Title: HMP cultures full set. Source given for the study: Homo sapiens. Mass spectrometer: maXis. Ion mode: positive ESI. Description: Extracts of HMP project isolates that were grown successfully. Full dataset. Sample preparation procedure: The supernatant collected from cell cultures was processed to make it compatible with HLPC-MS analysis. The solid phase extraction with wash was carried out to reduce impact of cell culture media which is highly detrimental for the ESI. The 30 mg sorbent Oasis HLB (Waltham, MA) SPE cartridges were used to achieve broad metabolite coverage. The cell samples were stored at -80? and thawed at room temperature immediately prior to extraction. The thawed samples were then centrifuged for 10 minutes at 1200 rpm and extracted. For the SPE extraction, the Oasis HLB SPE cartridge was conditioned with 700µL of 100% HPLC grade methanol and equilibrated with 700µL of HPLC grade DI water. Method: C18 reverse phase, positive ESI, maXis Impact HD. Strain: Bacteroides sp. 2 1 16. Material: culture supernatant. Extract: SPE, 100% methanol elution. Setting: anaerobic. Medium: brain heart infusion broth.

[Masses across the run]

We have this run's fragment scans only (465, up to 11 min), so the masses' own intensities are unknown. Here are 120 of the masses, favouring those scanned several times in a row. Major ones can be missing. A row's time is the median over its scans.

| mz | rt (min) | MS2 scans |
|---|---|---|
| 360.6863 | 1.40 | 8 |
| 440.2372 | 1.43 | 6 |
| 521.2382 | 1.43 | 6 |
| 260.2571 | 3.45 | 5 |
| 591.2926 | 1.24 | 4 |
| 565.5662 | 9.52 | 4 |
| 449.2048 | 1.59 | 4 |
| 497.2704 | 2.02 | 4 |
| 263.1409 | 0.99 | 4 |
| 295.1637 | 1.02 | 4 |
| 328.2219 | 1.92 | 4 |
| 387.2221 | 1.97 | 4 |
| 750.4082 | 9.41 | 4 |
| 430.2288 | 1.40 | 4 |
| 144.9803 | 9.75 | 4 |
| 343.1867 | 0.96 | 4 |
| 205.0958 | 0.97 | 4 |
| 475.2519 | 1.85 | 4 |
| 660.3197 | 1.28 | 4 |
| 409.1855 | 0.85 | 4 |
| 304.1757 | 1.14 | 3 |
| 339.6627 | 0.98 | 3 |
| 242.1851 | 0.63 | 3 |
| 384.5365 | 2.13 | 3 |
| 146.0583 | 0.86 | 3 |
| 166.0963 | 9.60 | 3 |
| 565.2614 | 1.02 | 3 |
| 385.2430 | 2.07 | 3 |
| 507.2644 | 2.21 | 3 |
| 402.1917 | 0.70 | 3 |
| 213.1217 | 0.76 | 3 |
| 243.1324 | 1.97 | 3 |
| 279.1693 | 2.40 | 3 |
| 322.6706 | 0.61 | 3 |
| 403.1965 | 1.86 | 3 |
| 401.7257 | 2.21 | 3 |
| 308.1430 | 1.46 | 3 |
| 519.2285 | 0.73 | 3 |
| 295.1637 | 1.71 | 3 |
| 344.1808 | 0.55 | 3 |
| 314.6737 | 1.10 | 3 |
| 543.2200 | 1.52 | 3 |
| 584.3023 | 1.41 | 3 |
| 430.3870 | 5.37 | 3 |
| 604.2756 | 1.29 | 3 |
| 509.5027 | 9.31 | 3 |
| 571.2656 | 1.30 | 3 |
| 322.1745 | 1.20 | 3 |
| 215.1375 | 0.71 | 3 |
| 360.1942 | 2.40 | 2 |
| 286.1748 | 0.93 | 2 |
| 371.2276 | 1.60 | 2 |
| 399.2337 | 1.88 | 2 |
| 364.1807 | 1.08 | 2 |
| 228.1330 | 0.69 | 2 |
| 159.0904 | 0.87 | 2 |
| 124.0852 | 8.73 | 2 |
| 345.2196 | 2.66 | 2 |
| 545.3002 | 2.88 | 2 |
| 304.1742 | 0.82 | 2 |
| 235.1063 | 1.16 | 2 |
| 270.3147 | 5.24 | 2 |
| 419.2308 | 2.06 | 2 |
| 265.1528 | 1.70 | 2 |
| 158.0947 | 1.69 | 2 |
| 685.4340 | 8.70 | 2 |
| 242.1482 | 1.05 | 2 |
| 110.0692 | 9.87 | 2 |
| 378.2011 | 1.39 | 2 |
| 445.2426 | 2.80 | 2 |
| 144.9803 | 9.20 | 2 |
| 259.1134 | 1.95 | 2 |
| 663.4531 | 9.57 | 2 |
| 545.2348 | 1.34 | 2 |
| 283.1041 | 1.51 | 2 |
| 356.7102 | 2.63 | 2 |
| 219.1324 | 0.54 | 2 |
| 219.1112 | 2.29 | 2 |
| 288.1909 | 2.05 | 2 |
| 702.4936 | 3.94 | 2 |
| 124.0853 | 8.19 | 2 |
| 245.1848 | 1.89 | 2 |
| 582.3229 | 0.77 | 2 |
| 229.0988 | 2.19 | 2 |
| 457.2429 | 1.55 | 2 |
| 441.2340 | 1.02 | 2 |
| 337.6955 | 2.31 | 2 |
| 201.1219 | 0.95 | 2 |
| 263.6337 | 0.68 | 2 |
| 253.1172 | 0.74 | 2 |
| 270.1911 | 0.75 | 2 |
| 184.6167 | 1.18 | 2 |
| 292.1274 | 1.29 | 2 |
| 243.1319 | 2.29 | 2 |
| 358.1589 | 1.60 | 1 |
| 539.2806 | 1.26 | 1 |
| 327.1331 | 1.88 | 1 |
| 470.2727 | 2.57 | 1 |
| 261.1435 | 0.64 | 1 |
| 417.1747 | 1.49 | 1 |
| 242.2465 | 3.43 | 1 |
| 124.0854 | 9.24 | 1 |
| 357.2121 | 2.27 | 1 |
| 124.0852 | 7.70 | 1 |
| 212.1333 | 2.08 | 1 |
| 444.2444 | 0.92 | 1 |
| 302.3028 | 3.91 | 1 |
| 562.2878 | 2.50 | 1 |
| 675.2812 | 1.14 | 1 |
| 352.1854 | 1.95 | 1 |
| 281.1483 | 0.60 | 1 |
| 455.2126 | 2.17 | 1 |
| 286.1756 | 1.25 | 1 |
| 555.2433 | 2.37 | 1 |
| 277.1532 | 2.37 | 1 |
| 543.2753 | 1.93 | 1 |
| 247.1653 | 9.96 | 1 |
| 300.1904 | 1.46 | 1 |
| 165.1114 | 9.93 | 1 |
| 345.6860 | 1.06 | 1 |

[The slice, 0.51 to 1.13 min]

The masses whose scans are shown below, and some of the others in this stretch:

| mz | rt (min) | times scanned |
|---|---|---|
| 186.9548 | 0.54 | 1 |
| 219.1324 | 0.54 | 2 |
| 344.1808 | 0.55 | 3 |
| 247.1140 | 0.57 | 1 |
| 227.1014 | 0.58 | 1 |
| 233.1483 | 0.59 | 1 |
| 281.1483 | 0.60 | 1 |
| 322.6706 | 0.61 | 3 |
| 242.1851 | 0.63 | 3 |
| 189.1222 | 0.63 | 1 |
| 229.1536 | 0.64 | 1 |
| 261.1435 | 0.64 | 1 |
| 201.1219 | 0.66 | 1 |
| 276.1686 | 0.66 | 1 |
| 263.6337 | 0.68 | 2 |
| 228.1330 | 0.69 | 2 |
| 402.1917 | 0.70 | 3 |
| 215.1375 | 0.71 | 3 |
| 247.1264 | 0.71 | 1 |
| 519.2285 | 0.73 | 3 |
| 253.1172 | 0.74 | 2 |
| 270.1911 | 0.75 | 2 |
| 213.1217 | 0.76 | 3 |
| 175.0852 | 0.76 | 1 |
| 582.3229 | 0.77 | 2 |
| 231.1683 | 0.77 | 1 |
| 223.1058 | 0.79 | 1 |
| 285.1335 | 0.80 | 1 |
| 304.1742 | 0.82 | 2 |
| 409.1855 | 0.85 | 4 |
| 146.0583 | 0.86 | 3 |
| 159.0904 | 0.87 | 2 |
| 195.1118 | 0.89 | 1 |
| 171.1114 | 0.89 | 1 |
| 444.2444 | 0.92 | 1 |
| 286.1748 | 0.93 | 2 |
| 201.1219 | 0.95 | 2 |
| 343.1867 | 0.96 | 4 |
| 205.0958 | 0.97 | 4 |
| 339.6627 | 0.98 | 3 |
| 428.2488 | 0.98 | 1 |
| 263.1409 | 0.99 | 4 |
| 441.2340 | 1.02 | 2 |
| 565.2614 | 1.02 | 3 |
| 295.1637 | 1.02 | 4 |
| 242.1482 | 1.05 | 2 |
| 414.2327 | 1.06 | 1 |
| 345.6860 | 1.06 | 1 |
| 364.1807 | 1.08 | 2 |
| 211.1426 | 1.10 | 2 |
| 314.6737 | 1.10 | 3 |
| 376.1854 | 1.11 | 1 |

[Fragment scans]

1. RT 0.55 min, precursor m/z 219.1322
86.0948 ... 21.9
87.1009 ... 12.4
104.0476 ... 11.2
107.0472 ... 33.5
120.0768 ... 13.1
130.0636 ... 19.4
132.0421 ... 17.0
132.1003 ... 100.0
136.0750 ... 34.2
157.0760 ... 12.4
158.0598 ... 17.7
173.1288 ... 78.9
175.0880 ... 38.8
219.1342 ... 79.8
Tentatively Serylleucine, CC(C)CC(NC(=O)C(N)CO)C(=O)O or a related isomer (C9H18N2O4, [M+H]+). Likely class: Carboxylic acids and derivatives.
Chance of each structure for C9H18N2O4 [M+H]+:
Serylleucine, CC(C)CC(NC(=O)C(N)CO)C(=O)O 23%
Ser-Ile, CCC(C)C(NC(=O)C(N)CO)C(=O)O 5%
not listed 72%
Fragment ions:
130.0636 C9H8N+
132.1003 C6H14NO2+ (C3H5NO2 lost)
136.0750 C8H10NO+
173.1288 C8H17N2O2+ (CH2O2 lost)
219.1342 C9H19N2O4+ precursor

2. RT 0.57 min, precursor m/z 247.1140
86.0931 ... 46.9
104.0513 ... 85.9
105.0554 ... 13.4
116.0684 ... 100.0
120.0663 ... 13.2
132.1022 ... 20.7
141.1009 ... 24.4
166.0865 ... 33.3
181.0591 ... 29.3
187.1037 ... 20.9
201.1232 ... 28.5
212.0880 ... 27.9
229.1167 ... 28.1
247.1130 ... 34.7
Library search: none. No formula scored well.

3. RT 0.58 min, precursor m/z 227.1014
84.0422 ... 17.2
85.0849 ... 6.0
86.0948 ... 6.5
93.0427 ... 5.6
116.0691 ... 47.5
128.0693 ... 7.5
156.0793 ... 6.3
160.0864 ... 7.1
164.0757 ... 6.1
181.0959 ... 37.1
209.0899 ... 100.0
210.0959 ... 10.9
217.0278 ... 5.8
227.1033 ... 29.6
Tentatively Cyclo(Pro-Glu), O=C(O)CCC1NC(=O)C2CCCN2C1=O or a related isomer (C10H14N2O4, [M+H]+). This scan alone may not settle the call.
Fragment ions:
116.0691 C5H10NO2+
128.0693 C6H10NO2+ (C4H5NO2 lost)
181.0959 C9H13N2O2+ (CH2O2 lost)
209.0899 C10H13N2O3+ (H2O lost)
227.1033 C10H15N2O4+ precursor

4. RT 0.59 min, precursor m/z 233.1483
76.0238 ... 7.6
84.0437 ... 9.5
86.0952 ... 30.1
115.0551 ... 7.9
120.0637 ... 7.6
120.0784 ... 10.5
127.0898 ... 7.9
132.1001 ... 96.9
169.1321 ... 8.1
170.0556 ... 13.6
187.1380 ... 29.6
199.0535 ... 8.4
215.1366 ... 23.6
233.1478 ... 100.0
Ion formula probably C10H21N2O4+.

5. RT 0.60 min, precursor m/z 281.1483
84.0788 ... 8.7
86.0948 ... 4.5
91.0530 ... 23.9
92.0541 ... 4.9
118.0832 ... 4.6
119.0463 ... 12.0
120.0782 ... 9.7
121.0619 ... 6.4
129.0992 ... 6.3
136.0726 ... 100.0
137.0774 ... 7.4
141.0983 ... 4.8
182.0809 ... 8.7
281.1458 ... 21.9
Likely formula C14H20N2O4 ([M+H]+, ion C14H21N2O4+). This scan alone may not settle the call.
Chance of each structure for C14H20N2O4 [M+H]+:
Tyrosyl-Valine, CC(C)C(NC(=O)C(N)Cc1ccc(O)cc1)C(=O)O 10%
CCCC(N)C(=O)NC(Cc1ccc(O)cc1)C(=O)O 4%
CCCC(NC(=O)C(N)Cc1ccc(O)cc1)C(=O)O (in silico) 3%
not listed 83%
Fragment ions:
91.0530 C7H7+
182.0809 C9H12NO3+ (C5H9NO lost)
281.1458 C14H21N2O4+ precursor

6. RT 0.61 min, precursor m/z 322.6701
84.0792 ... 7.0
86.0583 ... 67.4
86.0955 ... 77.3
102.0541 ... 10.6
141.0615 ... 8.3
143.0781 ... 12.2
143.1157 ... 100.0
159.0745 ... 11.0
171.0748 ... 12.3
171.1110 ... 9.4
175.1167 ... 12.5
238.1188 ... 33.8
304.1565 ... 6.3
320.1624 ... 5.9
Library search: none. No formula scored well. Fragments with one fitting formula: 102.0541 C4H8NO2+, 86.0955 C5H12N+. Commonly read as 86.0955 (leucine or isoleucine immonium), though other structures fit.

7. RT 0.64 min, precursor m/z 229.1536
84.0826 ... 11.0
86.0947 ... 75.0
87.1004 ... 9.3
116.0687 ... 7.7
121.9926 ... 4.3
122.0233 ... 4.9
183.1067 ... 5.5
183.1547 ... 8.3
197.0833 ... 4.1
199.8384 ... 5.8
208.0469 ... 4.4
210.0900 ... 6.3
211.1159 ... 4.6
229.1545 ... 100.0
The ion is C11H21N2O3+. This scan alone may not settle the call.

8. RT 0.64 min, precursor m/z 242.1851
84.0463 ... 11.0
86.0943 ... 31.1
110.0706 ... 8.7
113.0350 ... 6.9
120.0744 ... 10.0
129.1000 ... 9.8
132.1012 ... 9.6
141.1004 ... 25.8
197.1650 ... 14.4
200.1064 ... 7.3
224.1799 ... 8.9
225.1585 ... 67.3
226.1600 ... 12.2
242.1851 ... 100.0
Ion formula probably C12H24N3O2+. This scan alone may not settle the call.

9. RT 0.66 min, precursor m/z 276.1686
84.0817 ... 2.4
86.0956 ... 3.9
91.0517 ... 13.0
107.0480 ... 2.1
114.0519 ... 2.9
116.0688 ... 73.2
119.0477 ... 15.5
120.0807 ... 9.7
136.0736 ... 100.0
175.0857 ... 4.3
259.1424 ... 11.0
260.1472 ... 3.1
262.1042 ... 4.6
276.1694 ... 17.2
Ion formula probably C15H22N3O2+. This scan alone may not settle the call. Much of the strong signal is not assigned to this ion.

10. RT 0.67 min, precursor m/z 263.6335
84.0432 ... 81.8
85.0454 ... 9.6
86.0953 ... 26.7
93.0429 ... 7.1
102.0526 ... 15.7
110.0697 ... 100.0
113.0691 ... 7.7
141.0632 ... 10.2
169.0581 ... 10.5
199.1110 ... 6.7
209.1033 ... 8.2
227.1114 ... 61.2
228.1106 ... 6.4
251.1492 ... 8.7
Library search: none. No formula scored well.

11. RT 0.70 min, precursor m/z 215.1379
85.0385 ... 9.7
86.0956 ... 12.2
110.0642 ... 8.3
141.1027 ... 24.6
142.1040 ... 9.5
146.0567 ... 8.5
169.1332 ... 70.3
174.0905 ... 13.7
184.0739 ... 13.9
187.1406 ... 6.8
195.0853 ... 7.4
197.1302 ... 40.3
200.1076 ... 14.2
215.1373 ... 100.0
Ion formula probably C10H19N2O3+.
Fragment ions:
85.0385 C3H5N2O+
86.0956 C5H12N+
141.1027 C7H13N2O+ (C3H6O2 lost)
169.1332 C9H17N2O+ (CH2O2 lost)
215.1373 C10H19N2O3+ precursor

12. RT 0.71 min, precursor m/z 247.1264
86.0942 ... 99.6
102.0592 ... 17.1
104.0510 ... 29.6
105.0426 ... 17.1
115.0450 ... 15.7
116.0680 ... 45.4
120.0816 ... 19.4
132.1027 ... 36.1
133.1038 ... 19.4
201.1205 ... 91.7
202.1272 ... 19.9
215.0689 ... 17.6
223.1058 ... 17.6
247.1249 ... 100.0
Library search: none. No formula scored well. Mass differences fit CH2O2 to 201.1205. Fragments with one fitting formula: 132.1027 C6H14NO2+.

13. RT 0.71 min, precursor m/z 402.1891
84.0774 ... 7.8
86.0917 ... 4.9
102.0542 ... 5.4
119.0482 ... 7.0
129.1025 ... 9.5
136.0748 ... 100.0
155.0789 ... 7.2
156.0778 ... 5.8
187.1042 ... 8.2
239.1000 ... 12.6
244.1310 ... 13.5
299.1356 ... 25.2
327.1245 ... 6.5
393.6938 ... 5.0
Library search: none. No formula scored well. Fragments with one fitting formula: 129.1025 C6H13N2O+, 102.0542 C4H8NO2+.

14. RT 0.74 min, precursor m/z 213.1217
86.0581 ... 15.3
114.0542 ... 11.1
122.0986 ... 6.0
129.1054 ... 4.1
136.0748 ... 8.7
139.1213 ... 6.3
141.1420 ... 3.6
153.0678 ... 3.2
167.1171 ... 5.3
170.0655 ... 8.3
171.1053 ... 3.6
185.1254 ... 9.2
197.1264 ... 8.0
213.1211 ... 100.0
The ion is C10H17N2O3+. This scan alone may not settle the call.

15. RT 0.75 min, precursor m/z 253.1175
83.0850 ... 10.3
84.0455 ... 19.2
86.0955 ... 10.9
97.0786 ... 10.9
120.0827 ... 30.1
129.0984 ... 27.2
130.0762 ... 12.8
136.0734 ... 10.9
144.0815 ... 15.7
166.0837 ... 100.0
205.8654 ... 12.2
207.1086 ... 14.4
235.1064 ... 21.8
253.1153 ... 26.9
Likely formula C12H16N2O4 ([M+H]+, ion C12H17N2O4+).

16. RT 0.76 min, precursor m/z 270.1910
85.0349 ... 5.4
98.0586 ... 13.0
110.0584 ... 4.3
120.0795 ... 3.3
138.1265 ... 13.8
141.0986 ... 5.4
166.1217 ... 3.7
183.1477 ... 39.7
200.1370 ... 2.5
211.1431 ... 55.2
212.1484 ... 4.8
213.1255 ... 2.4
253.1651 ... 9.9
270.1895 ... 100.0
Tentatively cyclo(L-Leu-Arg), CC(C)CC1NC(=O)C(CCCNC(=N)N)NC1=O or a related isomer (C12H23N5O2, [M+H]+). Likely class: Carboxylic acids and derivatives.
Fragment ions:
138.1265 C9H16N+
166.1217 C10H16NO+
183.1477 C10H19N2O+ (C2H5N3O lost)
211.1431 C11H19N2O2+ (CH5N3 lost)
253.1651 C12H21N4O2+ (NH3 lost)
270.1895 C12H24N5O2+ precursor

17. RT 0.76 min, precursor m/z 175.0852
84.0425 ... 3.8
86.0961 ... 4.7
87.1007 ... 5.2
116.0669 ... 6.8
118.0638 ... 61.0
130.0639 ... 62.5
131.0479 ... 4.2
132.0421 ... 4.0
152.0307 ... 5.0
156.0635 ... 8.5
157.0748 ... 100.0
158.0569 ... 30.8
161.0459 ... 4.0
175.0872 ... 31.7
Likely formula C10H10N2O ([M+H]+, ion C10H11N2O+). This scan alone may not settle the call.
Chance of each structure for C10H10N2O [M+H]+:
2-amino-1-(1H-indol-3-yl)ethanone, NCC(=O)c1c[nH]c2ccccc12 25%
not listed 75%
Fragment ions:
118.0638 C8H8N+ (C2H3NO lost)
130.0639 C9H8N+ (CH3NO lost)
131.0479 C9H7O+ (CH4N2 lost)
157.0748 C10H9N2+ (H2O lost)
175.0872 C10H11N2O+ precursor

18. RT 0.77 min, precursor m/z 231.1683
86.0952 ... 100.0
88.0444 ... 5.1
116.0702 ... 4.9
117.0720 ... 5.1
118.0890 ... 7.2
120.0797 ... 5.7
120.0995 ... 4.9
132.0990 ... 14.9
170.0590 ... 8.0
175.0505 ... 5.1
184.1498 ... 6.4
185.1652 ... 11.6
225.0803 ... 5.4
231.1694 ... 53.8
Likely formula C11H22N2O3 ([M+H]+, ion C11H23N2O3+). This scan alone may not settle the call.
Chance of each structure for C11H22N2O3 [M+H]+:
CCCCNCC(=O)NC(C(=O)O)C(C)C 27%
Leucylvaline, CC(C)CC(N)C(=O)NC(C(=O)O)C(C)C 10%
H-Ile-Val-OH, CCC(C)C(N)C(=O)NC(C(=O)O)C(C)C 6%
Valylleucine, CC(C)CC(NC(=O)C(N)C(C)C)C(=O)O 3%
not listed 54%
Fragment ions:
86.0952 C5H12N+
116.0702 C5H10NO2+
185.1652 C10H21N2O+ (CH2O2 lost)
231.1694 C11H23N2O3+ precursor

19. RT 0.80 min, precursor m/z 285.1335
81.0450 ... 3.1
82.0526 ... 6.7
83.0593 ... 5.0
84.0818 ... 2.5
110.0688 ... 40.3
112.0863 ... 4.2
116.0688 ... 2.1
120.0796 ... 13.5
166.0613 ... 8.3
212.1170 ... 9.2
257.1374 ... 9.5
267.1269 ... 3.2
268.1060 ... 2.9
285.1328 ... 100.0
The ion is C15H17N4O2+.
Fragment ions:
81.0450 C4H5N2+
83.0593 C4H7N2+
112.0863 C5H10N3+
166.0613 C7H8N3O2+
212.1170 C13H14N3+ (C2H3NO2 lost)
257.1374 C14H17N4O+ (CO lost)
268.1060 C15H14N3O2+ (NH3 lost)
285.1328 C15H17N4O2+ precursor

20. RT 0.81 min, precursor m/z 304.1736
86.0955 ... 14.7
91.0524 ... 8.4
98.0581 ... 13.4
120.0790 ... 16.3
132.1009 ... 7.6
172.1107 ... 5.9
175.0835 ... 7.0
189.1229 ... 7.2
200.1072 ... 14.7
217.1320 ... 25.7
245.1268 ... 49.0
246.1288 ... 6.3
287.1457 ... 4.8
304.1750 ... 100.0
Tentatively N=C(N)NCCCC1NC(=O)C(Cc2ccccc2)NC1=O or a related isomer (C15H21N5O2, [M+H]+).
Fragment ions:
86.0955 C5H12N+
132.1009 C6H14NO2+
172.1107 C12H14N+
175.0835 C8H9N5+•
200.1072 C13H14NO+
217.1320 C13H17N2O+ (C2H5N3O lost)
245.1268 C14H17N2O2+ (CH5N3 lost)
304.1750 C15H22N5O2+ precursor

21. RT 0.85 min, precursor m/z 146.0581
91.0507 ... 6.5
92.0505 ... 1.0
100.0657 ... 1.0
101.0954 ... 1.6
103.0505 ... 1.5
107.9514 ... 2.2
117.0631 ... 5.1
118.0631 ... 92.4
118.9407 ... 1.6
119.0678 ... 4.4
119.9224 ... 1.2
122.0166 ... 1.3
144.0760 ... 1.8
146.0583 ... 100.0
Ion formula probably C7H9NNaO+. This scan alone may not settle the call.
Chance of each structure for C7H9NO [M+Na]+:
4-(Methylamino)phenol, CNc1ccc(O)cc1 10%
not listed 90%
Fragment ions:
118.0631 C6H9NNa+ (CO lost)
146.0583 C7H9NNaO+ precursor

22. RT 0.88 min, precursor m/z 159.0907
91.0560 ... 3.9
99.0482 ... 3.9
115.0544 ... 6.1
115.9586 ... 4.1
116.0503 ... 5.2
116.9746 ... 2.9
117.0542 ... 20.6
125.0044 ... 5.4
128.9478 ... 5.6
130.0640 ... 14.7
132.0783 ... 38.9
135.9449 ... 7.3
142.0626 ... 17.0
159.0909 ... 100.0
Ion formula probably C10H11N2+. This scan alone may not settle the call.

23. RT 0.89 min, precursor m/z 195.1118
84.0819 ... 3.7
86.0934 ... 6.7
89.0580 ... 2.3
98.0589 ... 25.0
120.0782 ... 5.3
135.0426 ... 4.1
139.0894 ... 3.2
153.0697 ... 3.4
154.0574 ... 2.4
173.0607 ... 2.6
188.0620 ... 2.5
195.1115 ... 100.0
Ion formula probably C10H15N2O2+.
Fragment ions:
98.0589 C5H8NO+ (C5H7NO lost)
135.0426 C8H7O2+ (C2H8N2 lost)
195.1115 C10H15N2O2+ precursor

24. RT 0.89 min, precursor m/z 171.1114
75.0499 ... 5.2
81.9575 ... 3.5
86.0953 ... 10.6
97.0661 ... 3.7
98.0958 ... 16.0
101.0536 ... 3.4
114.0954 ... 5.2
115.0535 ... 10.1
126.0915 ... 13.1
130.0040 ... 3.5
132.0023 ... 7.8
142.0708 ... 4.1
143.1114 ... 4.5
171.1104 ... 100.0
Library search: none. Ranked ion formulas (unconfirmed): C8H15N2O2+, score 0.10. Fragments with one fitting formula: 98.0958 C6H12N+, 86.0953 C5H12N+. Commonly read as 86.0953 (leucine or isoleucine immonium), though other structures fit.

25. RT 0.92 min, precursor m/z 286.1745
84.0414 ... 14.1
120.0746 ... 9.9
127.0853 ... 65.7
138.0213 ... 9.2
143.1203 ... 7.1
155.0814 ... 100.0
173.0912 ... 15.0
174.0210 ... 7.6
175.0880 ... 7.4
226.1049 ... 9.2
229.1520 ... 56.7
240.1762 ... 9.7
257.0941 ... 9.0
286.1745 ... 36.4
Ion formula probably C13H24N3O4+.
Chance of each structure for C13H23N3O4 [M+H]+:
Gly-Pro-Ile, CCC(C)C(NC(=O)C1CCCN1C(=O)CN)C(=O)O 21%
Gly-Pro-Leu, CC(C)CC(NC(=O)C1CCCN1C(=O)CN)C(=O)O 12%
not listed 67%
Fragment ions:
127.0853 C6H11N2O+
155.0814 C7H11N2O2+
173.0912 C7H13N2O3+
286.1745 C13H24N3O4+ precursor

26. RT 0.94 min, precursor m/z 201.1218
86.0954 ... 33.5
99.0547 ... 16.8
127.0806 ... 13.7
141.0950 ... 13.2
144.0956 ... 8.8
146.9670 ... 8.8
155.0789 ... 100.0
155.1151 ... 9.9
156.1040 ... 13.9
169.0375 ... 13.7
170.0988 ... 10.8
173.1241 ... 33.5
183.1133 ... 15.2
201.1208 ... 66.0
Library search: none. No formula scored well. Mass differences fit C2H6O to 155.0789. Fragments with one fitting formula: 99.0547 C4H7N2O+, 86.0954 C5H12N+. Commonly read as 86.0954 (leucine or isoleucine immonium), though other structures fit.

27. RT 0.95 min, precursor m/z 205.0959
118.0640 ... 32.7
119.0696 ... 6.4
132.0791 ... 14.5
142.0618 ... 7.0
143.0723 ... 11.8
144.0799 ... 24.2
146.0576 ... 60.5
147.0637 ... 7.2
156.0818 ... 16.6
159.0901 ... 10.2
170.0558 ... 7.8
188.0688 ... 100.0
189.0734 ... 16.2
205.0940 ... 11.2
Likely Tryptophan, NC(Cc1c[nH]c2ccccc12)C(=O)O (C11H12N2O2, [M+H]+). This scan alone may not settle the call.
Chance of each structure for C11H12N2O2 [M+H]+:
Tryptophan, NC(Cc1c[nH]c2ccccc12)C(=O)O 87%
not listed 13%
Fragment ions:
118.0640 C8H8N+ (piece *c1c[nH]c2ccccc12)
143.0723 C10H9N+•
144.0799 C10H10N+ (CH3NO2 lost)
159.0901 C10H11N2+ tryptophan immonium
188.0688 C11H10NO2+ (NH3 lost)

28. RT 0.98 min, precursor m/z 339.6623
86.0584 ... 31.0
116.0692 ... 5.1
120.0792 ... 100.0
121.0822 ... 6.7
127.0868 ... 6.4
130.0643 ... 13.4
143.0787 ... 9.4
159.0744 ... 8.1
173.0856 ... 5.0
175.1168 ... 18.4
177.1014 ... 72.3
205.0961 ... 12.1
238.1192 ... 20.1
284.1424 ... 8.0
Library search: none. No formula scored well. Fragments with one fitting formula: 130.0643 C9H8N+, 127.0868 C6H11N2O+, 116.0692 C5H10NO2+.

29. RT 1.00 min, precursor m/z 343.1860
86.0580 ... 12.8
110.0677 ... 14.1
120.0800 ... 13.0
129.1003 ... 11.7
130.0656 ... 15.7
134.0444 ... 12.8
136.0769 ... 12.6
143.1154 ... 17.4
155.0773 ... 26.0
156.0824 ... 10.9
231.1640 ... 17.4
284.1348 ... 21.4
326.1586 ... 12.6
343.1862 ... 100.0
The ion is C17H23N6O2+. This scan alone may not settle the call.

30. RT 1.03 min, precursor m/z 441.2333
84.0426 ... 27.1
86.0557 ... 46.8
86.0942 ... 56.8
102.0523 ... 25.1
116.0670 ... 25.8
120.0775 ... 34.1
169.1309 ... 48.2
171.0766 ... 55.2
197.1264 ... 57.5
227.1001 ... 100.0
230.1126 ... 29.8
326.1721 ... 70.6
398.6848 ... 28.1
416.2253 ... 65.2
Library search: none. No formula scored well.

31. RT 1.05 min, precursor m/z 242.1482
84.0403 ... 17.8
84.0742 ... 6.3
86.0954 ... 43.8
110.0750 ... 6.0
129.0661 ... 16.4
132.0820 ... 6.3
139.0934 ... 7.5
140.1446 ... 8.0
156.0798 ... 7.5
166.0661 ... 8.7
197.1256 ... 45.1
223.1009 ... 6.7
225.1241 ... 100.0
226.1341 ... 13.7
Likely formula C11H19N3O3 ([M+H]+, ion C11H20N3O3+). This scan alone may not settle the call.
Fragment ions:
86.0954 C5H12N+
129.0661 C5H9N2O2+
225.1241 C11H17N2O3+ (NH3 lost)

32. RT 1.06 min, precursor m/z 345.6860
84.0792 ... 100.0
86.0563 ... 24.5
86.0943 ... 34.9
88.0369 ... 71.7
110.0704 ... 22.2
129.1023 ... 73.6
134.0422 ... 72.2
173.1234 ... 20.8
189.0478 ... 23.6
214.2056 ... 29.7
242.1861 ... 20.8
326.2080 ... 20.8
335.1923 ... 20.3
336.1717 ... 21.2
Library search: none. No formula scored well.

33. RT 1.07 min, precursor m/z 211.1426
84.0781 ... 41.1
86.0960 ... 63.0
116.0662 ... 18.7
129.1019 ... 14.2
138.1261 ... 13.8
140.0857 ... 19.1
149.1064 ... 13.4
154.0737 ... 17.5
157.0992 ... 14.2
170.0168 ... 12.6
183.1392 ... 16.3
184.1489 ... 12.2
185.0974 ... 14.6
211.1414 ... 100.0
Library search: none. No formula scored well. Fragments with one fitting formula: 149.1064 C9H13N2+, 86.0960 C5H12N+. Commonly read as 86.0960 (leucine or isoleucine immonium), though other structures fit.

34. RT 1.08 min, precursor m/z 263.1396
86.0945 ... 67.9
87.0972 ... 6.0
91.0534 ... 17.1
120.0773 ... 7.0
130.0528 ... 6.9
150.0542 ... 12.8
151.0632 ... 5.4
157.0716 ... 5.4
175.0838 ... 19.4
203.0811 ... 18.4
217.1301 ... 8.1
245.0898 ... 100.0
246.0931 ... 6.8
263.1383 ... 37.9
Ion formula probably C14H19N2O3+. This scan alone may not settle the call. Much of the strong signal is not assigned to this ion.

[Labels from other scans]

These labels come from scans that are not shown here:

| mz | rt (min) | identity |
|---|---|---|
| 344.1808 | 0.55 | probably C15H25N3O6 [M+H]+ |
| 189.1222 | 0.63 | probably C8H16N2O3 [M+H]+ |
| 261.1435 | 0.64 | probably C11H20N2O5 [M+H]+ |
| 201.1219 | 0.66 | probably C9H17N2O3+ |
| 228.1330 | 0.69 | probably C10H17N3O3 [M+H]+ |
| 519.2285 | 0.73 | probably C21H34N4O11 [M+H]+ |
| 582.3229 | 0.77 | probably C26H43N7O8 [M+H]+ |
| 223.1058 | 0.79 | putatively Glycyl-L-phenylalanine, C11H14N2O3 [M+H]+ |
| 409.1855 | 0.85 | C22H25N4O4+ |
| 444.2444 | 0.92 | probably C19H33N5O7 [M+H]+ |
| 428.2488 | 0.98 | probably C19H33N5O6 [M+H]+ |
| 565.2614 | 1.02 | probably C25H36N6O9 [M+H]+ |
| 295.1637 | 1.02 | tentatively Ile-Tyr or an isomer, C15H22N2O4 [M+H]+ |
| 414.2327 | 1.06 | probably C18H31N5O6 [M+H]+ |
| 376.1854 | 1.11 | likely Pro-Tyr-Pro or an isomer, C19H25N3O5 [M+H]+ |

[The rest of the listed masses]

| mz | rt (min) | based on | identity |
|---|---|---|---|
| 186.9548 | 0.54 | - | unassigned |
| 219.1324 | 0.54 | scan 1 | tentatively Serylleucine or an isomer, C9H18N2O4 [M+H]+ |
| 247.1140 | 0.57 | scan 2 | unassigned |
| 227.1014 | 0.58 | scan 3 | tentatively Cyclo(Pro-Glu) or an isomer, C10H14N2O4 [M+H]+ |
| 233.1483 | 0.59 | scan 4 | tentatively C10H21N2O4+ |
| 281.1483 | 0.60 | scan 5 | probably C14H20N2O4 [M+H]+ |
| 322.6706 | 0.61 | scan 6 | unassigned |
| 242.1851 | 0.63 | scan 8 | tentatively C12H24N3O2+ |
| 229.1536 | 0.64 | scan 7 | probably C11H21N2O3+ |
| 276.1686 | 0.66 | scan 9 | tentatively C15H22N3O2+ (the spectrum may be mixed) |
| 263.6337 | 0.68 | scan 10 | unassigned |
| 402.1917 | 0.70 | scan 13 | unassigned |
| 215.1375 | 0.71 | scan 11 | tentatively C10H19N2O3+ |
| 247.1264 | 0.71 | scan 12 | unassigned |
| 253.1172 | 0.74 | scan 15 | probably C12H16N2O4 [M+H]+ |
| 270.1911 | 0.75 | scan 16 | tentatively cyclo(L-Leu-Arg) or an isomer, C12H23N5O2 [M+H]+ |
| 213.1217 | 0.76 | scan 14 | probably C10H17N2O3+ |
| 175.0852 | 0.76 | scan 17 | probably C10H10N2O [M+H]+ |
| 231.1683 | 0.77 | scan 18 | probably C11H22N2O3 [M+H]+ |
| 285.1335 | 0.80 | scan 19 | C15H17N4O2+ |
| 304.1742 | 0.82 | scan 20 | tentatively N=C(N)NCCCC1NC(=O)C(Cc2ccccc2)NC1=O or an isomer, C15H21N5O2 [M+H]+ |
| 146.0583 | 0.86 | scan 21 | tentatively C7H9NNaO+ |
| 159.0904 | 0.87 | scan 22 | tentatively C10H11N2+ |
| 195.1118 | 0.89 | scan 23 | tentatively C10H15N2O2+ |
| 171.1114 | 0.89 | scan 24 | unassigned |
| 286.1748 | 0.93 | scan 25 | tentatively C13H24N3O4+ |
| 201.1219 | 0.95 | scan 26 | unassigned |
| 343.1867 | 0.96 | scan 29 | probably C17H23N6O2+ |
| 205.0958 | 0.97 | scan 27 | likely Tryptophan, C11H12N2O2 [M+H]+ |
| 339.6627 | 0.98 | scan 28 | unassigned |
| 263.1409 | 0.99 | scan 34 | tentatively C14H19N2O3+ (the spectrum may be mixed) |
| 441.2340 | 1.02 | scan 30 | unassigned |
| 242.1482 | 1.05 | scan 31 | probably C11H19N3O3 [M+H]+ |
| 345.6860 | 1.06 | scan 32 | unassigned |
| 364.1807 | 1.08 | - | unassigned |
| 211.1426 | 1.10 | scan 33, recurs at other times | unassigned (perhaps background, or a peak's tail) |
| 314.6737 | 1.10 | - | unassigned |